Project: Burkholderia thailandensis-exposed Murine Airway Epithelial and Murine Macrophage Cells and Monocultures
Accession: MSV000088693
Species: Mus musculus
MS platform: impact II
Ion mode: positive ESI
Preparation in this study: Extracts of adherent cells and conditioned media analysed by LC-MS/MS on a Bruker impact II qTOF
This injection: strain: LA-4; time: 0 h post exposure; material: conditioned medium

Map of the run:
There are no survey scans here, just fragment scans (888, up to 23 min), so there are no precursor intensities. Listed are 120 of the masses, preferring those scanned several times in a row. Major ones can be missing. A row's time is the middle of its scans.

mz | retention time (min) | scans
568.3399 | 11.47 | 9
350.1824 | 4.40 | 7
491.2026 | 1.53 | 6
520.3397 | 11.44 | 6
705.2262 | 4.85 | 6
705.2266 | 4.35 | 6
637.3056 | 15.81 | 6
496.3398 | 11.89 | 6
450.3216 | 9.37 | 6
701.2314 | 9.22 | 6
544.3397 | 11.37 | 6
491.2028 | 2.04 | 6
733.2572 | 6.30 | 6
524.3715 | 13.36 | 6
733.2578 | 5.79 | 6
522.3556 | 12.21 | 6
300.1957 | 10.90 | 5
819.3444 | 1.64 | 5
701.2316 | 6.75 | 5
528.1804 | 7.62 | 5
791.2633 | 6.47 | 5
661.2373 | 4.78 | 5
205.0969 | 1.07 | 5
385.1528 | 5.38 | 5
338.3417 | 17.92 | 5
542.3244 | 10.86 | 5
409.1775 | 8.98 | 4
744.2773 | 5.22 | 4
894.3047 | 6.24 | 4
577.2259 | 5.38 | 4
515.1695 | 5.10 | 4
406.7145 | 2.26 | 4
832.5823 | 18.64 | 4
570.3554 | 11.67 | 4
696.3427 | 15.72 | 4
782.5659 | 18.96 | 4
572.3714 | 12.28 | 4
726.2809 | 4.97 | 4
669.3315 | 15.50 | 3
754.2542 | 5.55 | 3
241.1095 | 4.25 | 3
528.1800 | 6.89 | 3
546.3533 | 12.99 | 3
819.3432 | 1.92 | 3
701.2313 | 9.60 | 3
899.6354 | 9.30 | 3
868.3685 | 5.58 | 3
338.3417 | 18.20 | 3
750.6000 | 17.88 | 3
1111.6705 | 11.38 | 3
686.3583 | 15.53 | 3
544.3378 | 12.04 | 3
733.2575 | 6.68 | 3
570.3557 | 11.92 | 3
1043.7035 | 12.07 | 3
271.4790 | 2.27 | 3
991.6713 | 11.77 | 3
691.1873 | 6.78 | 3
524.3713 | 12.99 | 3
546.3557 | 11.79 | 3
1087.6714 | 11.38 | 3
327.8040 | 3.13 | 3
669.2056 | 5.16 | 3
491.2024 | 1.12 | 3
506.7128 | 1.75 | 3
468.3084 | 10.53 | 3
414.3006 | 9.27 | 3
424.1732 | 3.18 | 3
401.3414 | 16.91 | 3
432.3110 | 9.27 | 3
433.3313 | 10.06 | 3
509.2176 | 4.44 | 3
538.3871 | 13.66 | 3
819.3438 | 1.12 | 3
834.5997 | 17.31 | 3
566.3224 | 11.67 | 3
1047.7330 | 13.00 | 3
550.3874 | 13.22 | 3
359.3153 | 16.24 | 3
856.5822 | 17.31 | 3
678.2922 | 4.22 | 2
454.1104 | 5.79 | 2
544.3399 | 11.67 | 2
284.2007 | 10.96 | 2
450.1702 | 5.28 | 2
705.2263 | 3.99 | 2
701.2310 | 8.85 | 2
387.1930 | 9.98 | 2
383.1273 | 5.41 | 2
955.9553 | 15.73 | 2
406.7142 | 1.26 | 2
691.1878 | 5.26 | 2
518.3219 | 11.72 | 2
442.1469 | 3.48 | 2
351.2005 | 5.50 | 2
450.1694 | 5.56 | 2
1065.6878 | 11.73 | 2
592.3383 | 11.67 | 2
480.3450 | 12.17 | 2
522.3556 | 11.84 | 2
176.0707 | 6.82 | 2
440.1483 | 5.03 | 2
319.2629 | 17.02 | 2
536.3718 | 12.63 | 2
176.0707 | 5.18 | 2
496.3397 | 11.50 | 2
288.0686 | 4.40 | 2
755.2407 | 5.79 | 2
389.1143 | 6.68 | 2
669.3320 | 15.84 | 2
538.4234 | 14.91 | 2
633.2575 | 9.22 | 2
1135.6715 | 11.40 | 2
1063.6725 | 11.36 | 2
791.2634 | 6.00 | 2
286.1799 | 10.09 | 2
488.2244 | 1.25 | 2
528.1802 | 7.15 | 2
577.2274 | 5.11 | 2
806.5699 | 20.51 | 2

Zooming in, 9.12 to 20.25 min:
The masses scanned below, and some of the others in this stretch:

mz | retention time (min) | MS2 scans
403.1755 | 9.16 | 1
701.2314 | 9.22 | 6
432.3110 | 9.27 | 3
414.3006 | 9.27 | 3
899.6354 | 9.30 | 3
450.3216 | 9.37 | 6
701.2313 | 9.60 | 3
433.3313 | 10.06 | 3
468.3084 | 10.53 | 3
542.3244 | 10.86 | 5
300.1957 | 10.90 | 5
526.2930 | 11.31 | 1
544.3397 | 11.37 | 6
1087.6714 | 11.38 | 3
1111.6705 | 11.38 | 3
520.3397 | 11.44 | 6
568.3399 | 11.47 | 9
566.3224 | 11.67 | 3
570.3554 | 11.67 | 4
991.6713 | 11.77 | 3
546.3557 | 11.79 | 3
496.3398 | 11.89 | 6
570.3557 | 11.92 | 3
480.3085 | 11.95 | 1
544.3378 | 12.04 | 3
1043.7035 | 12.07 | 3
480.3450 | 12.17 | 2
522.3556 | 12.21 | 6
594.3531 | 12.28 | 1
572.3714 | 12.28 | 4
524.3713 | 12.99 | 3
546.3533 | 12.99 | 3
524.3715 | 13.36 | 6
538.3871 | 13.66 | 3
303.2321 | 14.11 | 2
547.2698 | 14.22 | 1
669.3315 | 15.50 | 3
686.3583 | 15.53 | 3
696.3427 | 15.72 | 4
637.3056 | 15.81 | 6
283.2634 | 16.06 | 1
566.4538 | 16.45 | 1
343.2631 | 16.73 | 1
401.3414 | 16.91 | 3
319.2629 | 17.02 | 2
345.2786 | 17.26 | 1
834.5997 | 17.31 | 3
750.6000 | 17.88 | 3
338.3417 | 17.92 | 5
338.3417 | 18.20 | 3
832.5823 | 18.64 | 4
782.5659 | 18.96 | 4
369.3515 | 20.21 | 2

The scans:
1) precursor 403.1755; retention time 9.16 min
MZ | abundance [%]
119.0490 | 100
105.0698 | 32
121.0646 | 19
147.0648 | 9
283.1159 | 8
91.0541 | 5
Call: Ion C22H27O7+, likely [M+H]+ of C22H26O7; structure open. Estimated probability 0.95. Likely class: Benzene and substituted derivatives.
Possible structures for C22H26O7 [M+H]+ (probability): Cc1ccc(C2OC3COC(c4ccc(CO)cc4)OC3C(C(O)CO)O2)cc1 (in silico), p=0.06; Cc1ccc(C2OCC3OC(c4ccc(CO)cc4)OC(C(O)CO)C3O2)cc1 (in silico), p=0.04; Cc1ccc(C(=O)OCC(O)C(O)C(O)C2COC(c3ccc(C)cc3)O2)cc1 (in silico), p=0.04; something else, p=0.86
Annotated peaks: 147.0648 = C6H11O4+; 121.0646 = C8H9O+; 119.0490 = C8H7O+; 105.0698 = C8H9+; 91.0541 = C7H7+

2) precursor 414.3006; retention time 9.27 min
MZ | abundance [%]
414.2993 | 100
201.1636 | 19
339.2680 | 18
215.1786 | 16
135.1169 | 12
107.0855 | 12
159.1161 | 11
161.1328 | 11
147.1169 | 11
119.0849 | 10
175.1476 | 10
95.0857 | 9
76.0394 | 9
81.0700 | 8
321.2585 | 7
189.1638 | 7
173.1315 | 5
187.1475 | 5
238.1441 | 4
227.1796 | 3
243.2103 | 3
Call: The ion is C26H40NO3+. Estimated probability 1.00. Likely class: Steroids and steroid derivatives. Possibly formed in the source.
Annotated peaks: 414.2993 = C26H40NO3+ precursor; 339.2680 = C24H35O+; 321.2585 = C24H33+; 243.2103 = C18H27+; 238.1441 = C13H20NO3+; 227.1796 = C17H23+; 201.1636 = C15H21+; 189.1638 = C14H21+; 187.1475 = C14H19+; 175.1476 = C13H19+; 161.1328 = C12H17+; 159.1161 = C12H15+; 147.1169 = C11H15+; 135.1169 = C10H15+; 119.0849 = C9H11+; 107.0855 = C8H11+; 95.0857 = C7H11+; 81.0700 = C6H9+; 76.0394 = C2H6NO2+

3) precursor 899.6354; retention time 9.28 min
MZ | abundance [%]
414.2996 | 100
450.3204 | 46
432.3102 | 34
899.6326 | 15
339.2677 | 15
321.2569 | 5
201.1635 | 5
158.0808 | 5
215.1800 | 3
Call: The ion is C52H87N2O10+. Estimated probability 1.00. Likely class: Steroids and steroid derivatives.
Annotated peaks: 899.6326 = C52H87N2O10+ precursor; 432.3102 = C26H42NO4+; 414.2996 = C26H40NO3+; 339.2677 = C24H35O+; 201.1635 = C15H21+; 158.0808 = C7H12NO3+

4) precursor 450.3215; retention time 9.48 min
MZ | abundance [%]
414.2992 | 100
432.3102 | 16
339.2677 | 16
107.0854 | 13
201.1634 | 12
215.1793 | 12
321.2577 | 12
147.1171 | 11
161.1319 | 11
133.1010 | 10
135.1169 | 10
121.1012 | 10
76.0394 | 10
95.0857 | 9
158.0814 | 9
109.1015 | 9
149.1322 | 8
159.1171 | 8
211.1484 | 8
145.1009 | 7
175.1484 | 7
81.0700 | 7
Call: Putatively Glycoursodeoxycholic acid (C26H43NO5, [M+H]+): CC(CCC(=O)NCC(=O)O)C1CCC2C3C(O)CC4CC(O)CCC4(C)C3CCC12C Alternative with the same formula: glycodeoxycholic acid (CC(CCC(=O)NCC(=O)O)C1CCC2C3CCC4CC(O)CCC4(C)C3CC(O)C12C). Compound class: Lipids and lipid-like molecules > Steroids and steroid derivatives.
Annotated peaks: 432.3102 = C26H42NO4+; 339.2677 = C24H35O+; 321.2577 = C24H33+; 215.1793 = C16H23+; 211.1484 = C16H19+; 201.1634 = C15H21+; 175.1484 = C13H19+; 161.1319 = C12H17+; 159.1171 = C12H15+; 158.0814 = C7H12NO3+; 149.1322 = C11H17+; 147.1171 = C11H15+; 145.1009 = C11H13+; 135.1169 = C10H15+; 133.1010 = C10H13+; 121.1012 = C9H13+; 109.1015 = C8H13+; 107.0854 = C8H11+; 95.0857 = C7H11+; 81.0700 = C6H9+; 76.0394 = C2H6NO2+

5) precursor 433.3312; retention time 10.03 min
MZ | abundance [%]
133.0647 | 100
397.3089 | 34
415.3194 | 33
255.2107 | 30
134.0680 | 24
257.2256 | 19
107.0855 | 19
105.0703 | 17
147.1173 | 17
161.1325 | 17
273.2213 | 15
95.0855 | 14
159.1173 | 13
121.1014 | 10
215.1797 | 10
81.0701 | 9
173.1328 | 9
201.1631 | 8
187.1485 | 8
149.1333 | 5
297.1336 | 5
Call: The ion is C27H45O4+. Estimated probability 0.99.
Annotated peaks: 273.2213 = C19H29O+; 255.2107 = C19H27+; 215.1797 = C16H23+; 201.1631 = C15H21+; 187.1485 = C14H19+; 173.1328 = C13H17+; 161.1325 = C12H17+; 159.1173 = C12H15+; 149.1333 = C11H17+; 147.1173 = C11H15+; 133.0647 = C9H9O+; 121.1014 = C9H13+; 107.0855 = C8H11+; 105.0703 = C8H9+; 95.0855 = C7H11+; 81.0701 = C6H9+

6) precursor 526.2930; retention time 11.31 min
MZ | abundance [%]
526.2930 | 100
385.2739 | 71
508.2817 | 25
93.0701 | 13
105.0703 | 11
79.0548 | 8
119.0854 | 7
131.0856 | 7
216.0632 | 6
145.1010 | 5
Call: Fragments are those of a lysophosphatidylethanolamine. Mass fits LPE 22:6, C27H44NO7P, as [M+H]+.
Annotated peaks: 526.2930 = C27H45NO7P+ precursor; 508.2817 = C27H43NO6P+; 385.2739 = C25H37O3+; 216.0632 = C5H15NO6P+; 145.1010 = C11H13+; 131.0856 = C10H11+; 119.0854 = C9H11+; 105.0703 = C8H9+; 93.0701 = C7H9+; 79.0548 = C6H7+

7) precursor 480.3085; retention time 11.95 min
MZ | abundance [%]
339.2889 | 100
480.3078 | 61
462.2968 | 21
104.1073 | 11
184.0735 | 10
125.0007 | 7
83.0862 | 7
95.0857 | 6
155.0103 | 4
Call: The ion is C23H47NO7P+. Estimated probability 1.00. Likely class: Glycerophospholipids.
Annotated peaks: 480.3078 = C23H47NO7P+ precursor; 339.2889 = C21H39O3+; 184.0735 = C5H15NO4P+; 155.0103 = C3H8O5P+; 125.0007 = C2H6O4P+; 104.1073 = C5H14NO+; 95.0857 = C7H11+; 83.0862 = C6H11+

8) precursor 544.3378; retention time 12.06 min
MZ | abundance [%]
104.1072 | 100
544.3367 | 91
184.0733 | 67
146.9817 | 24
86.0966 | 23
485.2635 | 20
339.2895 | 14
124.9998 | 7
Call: [M+Na]+ of LPC 18:1, C26H52NO7P. This ion alone may not settle the call. Estimated probability 0.91.
Annotated peaks: 544.3367 = C26H52NNaO7P+ precursor; 485.2635 = C23H43NaO7P+; 339.2895 = C21H39O3+; 146.9817 = C2H5NaO4P+; 104.1072 = C5H14NO+; 86.0966 = C5H12N+

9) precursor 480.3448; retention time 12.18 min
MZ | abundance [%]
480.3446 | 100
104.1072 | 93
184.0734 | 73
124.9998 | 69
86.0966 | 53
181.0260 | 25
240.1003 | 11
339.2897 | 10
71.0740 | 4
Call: Ion C24H51NO6P+, likely [M+H]+ of C24H50NO6P; structure open. Estimated probability 0.98. Likely class: Glycerophospholipids.
Annotated peaks: 480.3446 = C24H51NO6P+ precursor; 339.2897 = C21H39O3+; 240.1003 = C8H19NO5P+; 184.0734 = C5H15NO4P+; 181.0260 = C5H10O5P+; 124.9998 = C2H6O4P+; 104.1072 = C5H14NO+; 86.0966 = C5H12N+

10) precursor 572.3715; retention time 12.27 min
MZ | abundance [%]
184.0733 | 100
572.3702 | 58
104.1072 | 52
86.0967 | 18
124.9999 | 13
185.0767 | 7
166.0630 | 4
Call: Lipid: LPC 22:4 (C30H54NO7P, [M+H]+).
Annotated peaks: 572.3702 = C30H55NO7P+ precursor; 184.0733 = C5H15NO4P+; 166.0630 = C5H13NO3P+; 124.9999 = C2H6O4P+; 104.1072 = C5H14NO+; 86.0967 = C5H12N+

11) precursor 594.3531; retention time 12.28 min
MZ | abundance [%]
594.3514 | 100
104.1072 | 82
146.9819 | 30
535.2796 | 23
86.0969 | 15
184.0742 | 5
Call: Appears at about the same time as scan 10, and together they fit one molecule, C30H54NO7P, as [M+H]+ there and [M+Na]+ here. Tentatively the lipid LPC 22:4 (C30H54NO7P, [M+Na]+). Estimated probability 0.62.
Annotated peaks: 594.3514 = C30H54NNaO7P+ precursor; 535.2796 = C27H45NaO7P+; 146.9819 = C2H5NaO4P+; 104.1072 = C5H14NO+; 86.0969 = C5H12N+

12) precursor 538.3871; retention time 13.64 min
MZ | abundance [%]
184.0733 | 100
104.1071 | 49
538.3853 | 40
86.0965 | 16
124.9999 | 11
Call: Level 3: LPC 19:0 | C27H56NO7P | [M+H]+.
Annotated peaks: 538.3853 = C27H57NO7P+ precursor; 184.0733 = C5H15NO4P+; 124.9999 = C2H6O4P+; 104.1071 = C5H14NO+; 86.0965 = C5H12N+

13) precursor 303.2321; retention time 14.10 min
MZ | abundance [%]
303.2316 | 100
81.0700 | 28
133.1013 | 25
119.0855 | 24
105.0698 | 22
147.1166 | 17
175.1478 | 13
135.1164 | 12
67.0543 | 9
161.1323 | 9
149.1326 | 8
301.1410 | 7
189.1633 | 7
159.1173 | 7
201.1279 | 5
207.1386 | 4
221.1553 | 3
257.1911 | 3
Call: The ion is C20H31O2+. Estimated probability 1.00.
Annotated peaks: 303.2316 = C20H31O2+ precursor; 257.1911 = C18H25O+; 207.1386 = C13H19O2+; 201.1279 = C14H17O+; 189.1633 = C14H21+; 175.1478 = C13H19+; 161.1323 = C12H17+; 159.1173 = C12H15+; 149.1326 = C11H17+; 147.1166 = C11H15+; 135.1164 = C10H15+; 133.1013 = C10H13+; 119.0855 = C9H11+; 105.0698 = C8H9+; 81.0700 = C6H9+; 67.0543 = C5H7+

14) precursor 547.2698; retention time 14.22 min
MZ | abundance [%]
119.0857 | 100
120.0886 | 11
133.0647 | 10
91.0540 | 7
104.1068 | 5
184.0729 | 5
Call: Low-mass fragments fit 119.0857 C9H11+, 104.1068 C5H14NO+, 91.0540 C7H7+.

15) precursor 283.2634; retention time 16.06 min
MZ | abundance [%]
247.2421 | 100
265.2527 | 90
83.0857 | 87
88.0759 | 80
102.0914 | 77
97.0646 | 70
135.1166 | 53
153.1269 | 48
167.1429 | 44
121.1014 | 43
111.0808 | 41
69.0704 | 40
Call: Ion C18H35O2+, likely [M+H]+ of C18H34O2; structure open. Estimated probability 0.98.
Possible structures for C18H34O2 [M+H]+ (probability): 5-tetradecyloxolan-2-one, CCCCCCCCCCCCCCC1CCC(=O)O1, p=0.18; 7-dodecyloxepan-2-one, CCCCCCCCCCCCC1CCCCC(=O)O1, p=0.08; 6-tridecyloxan-2-one, CCCCCCCCCCCCCC1CCCC(=O)O1, p=0.07; 13-hexyl-oxacyclotridecan-2-one, CCCCCCC1CCCCCCCCCCC(=O)O1, p=0.05; something else, p=0.62
Annotated peaks: 265.2527 = C18H33O+; 247.2421 = C18H31+; 167.1429 = C11H19O+; 153.1269 = C10H17O+; 135.1166 = C10H15+; 121.1014 = C9H13+; 111.0808 = C7H11O+; 97.0646 = C6H9O+; 83.0857 = C6H11+; 69.0704 = C5H9+

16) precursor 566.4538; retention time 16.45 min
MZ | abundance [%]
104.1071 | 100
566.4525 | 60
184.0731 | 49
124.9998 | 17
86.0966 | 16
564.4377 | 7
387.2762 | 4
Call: Ion C30H65NO6P+, likely [M+H]+ of C30H64NO6P; structure open. Estimated probability 0.92. Likely class: Glycerophospholipids.
Annotated peaks: 566.4525 = C30H65NO6P+ precursor; 184.0731 = C5H15NO4P+; 124.9998 = C2H6O4P+; 104.1071 = C5H14NO+; 86.0966 = C5H12N+

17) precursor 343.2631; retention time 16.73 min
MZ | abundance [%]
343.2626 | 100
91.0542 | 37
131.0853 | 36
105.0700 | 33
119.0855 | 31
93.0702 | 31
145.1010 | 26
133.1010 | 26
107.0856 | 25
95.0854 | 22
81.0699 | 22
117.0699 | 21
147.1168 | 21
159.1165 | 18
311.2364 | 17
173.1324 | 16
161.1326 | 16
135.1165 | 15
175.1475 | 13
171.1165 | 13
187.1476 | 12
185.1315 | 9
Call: The ion is C23H35O2+. Estimated probability 1.00.
Annotated peaks: 343.2626 = C23H35O2+ precursor; 311.2364 = C22H31O+; 187.1476 = C14H19+; 175.1475 = C13H19+; 173.1324 = C13H17+; 171.1165 = C13H15+; 161.1326 = C12H17+; 159.1165 = C12H15+; 147.1168 = C11H15+; 145.1010 = C11H13+; 135.1165 = C10H15+; 133.1010 = C10H13+; 131.0853 = C10H11+; 119.0855 = C9H11+; 117.0699 = C9H9+; 107.0856 = C8H11+; 105.0700 = C8H9+; 95.0854 = C7H11+; 93.0702 = C7H9+; 91.0542 = C7H7+; 81.0699 = C6H9+

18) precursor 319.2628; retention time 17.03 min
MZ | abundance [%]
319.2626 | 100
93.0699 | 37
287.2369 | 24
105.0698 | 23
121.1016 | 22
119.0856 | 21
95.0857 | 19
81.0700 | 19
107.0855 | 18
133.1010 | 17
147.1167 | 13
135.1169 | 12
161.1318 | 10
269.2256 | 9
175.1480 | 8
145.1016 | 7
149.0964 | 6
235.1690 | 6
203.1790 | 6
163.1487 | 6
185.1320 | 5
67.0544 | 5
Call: The ion is C21H35O2+. Estimated probability 1.00.
Annotated peaks: 319.2626 = C21H35O2+ precursor; 287.2369 = C20H31O+; 235.1690 = C15H23O2+; 203.1790 = C15H23+; 175.1480 = C13H19+; 163.1487 = C12H19+; 161.1318 = C12H17+; 149.0964 = C10H13O+; 147.1167 = C11H15+; 145.1016 = C11H13+; 135.1169 = C10H15+; 133.1010 = C10H13+; 121.1016 = C9H13+; 119.0856 = C9H11+; 107.0855 = C8H11+; 105.0698 = C8H9+; 95.0857 = C7H11+; 93.0699 = C7H9+; 81.0700 = C6H9+; 67.0544 = C5H7+

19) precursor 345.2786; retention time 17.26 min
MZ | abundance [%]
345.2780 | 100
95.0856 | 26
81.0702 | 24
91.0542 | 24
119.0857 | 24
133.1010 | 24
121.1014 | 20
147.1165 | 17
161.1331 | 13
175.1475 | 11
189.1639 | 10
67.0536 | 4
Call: The ion is C23H37O2+. Estimated probability 1.00.
Annotated peaks: 345.2780 = C23H37O2+ precursor; 189.1639 = C14H21+; 175.1475 = C13H19+; 161.1331 = C12H17+; 147.1165 = C11H15+; 133.1010 = C10H13+; 121.1014 = C9H13+; 119.0857 = C9H11+; 95.0856 = C7H11+; 91.0542 = C7H7+; 81.0702 = C6H9+; 67.0536 = C5H7+

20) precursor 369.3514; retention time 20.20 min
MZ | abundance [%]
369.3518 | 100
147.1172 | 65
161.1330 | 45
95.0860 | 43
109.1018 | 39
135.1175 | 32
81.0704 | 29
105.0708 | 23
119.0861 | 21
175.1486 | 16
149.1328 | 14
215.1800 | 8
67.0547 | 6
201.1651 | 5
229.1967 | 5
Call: The ion is C27H45+. Estimated probability 1.00. Likely class: Steroids and steroid derivatives.
Annotated peaks: 369.3518 = C27H45+ precursor; 215.1800 = C16H23+; 175.1486 = C13H19+; 161.1330 = C12H17+; 149.1328 = C11H17+; 147.1172 = C11H15+; 135.1175 = C10H15+; 119.0861 = C9H11+; 109.1018 = C8H13+; 105.0708 = C8H9+; 95.0860 = C7H11+; 81.0704 = C6H9+; 67.0547 = C5H7+

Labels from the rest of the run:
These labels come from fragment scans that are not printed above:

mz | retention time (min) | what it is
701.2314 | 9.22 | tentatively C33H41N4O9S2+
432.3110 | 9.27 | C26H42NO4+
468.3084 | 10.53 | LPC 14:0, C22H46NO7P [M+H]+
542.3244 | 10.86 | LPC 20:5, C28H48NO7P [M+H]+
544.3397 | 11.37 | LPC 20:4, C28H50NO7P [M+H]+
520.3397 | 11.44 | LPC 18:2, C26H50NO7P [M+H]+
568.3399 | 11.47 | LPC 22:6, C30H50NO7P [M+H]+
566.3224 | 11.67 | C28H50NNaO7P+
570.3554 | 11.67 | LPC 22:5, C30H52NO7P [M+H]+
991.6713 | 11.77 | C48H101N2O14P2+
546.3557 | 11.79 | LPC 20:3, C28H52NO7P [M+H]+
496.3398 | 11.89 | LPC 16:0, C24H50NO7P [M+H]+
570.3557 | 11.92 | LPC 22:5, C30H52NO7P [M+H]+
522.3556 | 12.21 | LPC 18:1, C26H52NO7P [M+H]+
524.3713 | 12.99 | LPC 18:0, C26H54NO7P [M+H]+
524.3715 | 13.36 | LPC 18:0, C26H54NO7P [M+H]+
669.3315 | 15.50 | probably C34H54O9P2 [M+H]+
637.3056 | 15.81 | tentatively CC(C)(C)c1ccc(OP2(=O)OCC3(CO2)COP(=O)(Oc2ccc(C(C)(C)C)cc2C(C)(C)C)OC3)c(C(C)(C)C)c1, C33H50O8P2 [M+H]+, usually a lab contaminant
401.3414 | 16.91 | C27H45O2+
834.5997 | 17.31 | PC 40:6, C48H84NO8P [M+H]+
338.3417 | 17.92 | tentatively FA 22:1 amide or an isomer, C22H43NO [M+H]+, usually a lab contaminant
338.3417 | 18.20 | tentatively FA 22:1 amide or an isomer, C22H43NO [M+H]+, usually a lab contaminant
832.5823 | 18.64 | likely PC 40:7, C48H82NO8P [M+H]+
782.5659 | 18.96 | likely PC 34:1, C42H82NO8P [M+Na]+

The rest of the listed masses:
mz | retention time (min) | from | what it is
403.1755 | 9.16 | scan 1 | probably C22H26O7 [M+H]+
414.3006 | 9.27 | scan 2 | C26H40NO3+
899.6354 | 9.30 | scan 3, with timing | probably [2M+H]+ of the molecule that gives 450.3216 (putatively Glycoursodeoxycholic acid or an isomer)
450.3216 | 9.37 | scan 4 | putatively Glycoursodeoxycholic acid or an isomer, C26H43NO5 [M+H]+
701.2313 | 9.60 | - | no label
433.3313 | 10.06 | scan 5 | C27H45O4+
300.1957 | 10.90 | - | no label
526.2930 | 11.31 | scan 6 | LPE 22:6, C27H44NO7P [M+H]+
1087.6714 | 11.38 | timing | probably [2M+H]+ of the molecule that gives 544.3397 (LPC 20:4)
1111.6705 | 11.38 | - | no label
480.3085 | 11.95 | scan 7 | C23H47NO7P+
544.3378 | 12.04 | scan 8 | likely LPC 18:1, C26H52NO7P [M+Na]+
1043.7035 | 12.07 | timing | probably [2M+H]+ of the molecule that gives 544.3378 (likely LPC 18:1)
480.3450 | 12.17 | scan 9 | probably C24H50NO6P [M+H]+
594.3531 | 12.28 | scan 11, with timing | probably [M+Na]+ of the molecule that gives 572.3714 (LPC 22:4)
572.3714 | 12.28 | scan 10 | LPC 22:4, C30H54NO7P [M+H]+
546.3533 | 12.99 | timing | probably [M+Na]+ of the molecule that gives 524.3713 (LPC 18:0)
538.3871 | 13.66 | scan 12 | LPC 19:0, C27H56NO7P [M+H]+
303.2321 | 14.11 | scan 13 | C20H31O2+
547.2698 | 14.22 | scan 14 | no label
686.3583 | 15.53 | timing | probably [M+NH4]+ of the molecule that gives 669.3315 (C34H54O9P2)
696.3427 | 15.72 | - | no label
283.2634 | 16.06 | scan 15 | probably C18H34O2 [M+H]+
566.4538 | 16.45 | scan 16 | probably C30H64NO6P [M+H]+
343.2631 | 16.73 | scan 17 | C23H35O2+
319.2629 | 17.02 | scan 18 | C21H35O2+
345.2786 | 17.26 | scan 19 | C23H37O2+
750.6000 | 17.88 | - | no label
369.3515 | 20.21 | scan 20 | C27H45+

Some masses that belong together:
- At 9.37 min, 2 masses probably come from one molecule, putatively Glycoursodeoxycholic acid or an isomer (C26H43NO5): 450.3216 [M+H]+ and 899.6354 [2M+H]+.
- At 11.37 min, 2 masses probably come from one molecule, LPC 20:4 (C28H50NO7P): 544.3397 [M+H]+ and 1087.6714 [2M+H]+.
- At 12.04 min, 2 masses probably come from one molecule, likely LPC 18:1 (C26H52NO7P): 544.3378 [M+Na]+ and 1043.7035 [2M+H]+.
- At 12.28 min, 2 masses probably come from one molecule, LPC 22:4 (C30H54NO7P): 572.3714 [M+H]+ and 594.3531 [M+Na]+.
- At 12.99 min, 2 masses probably come from one molecule, LPC 18:0 (C26H54NO7P): 524.3713 [M+H]+ and 546.3533 [M+Na]+.
- At 15.50 min, 2 masses probably come from one molecule, C34H54O9P2: 669.3315 [M+H]+ and 686.3583 [M+NH4]+.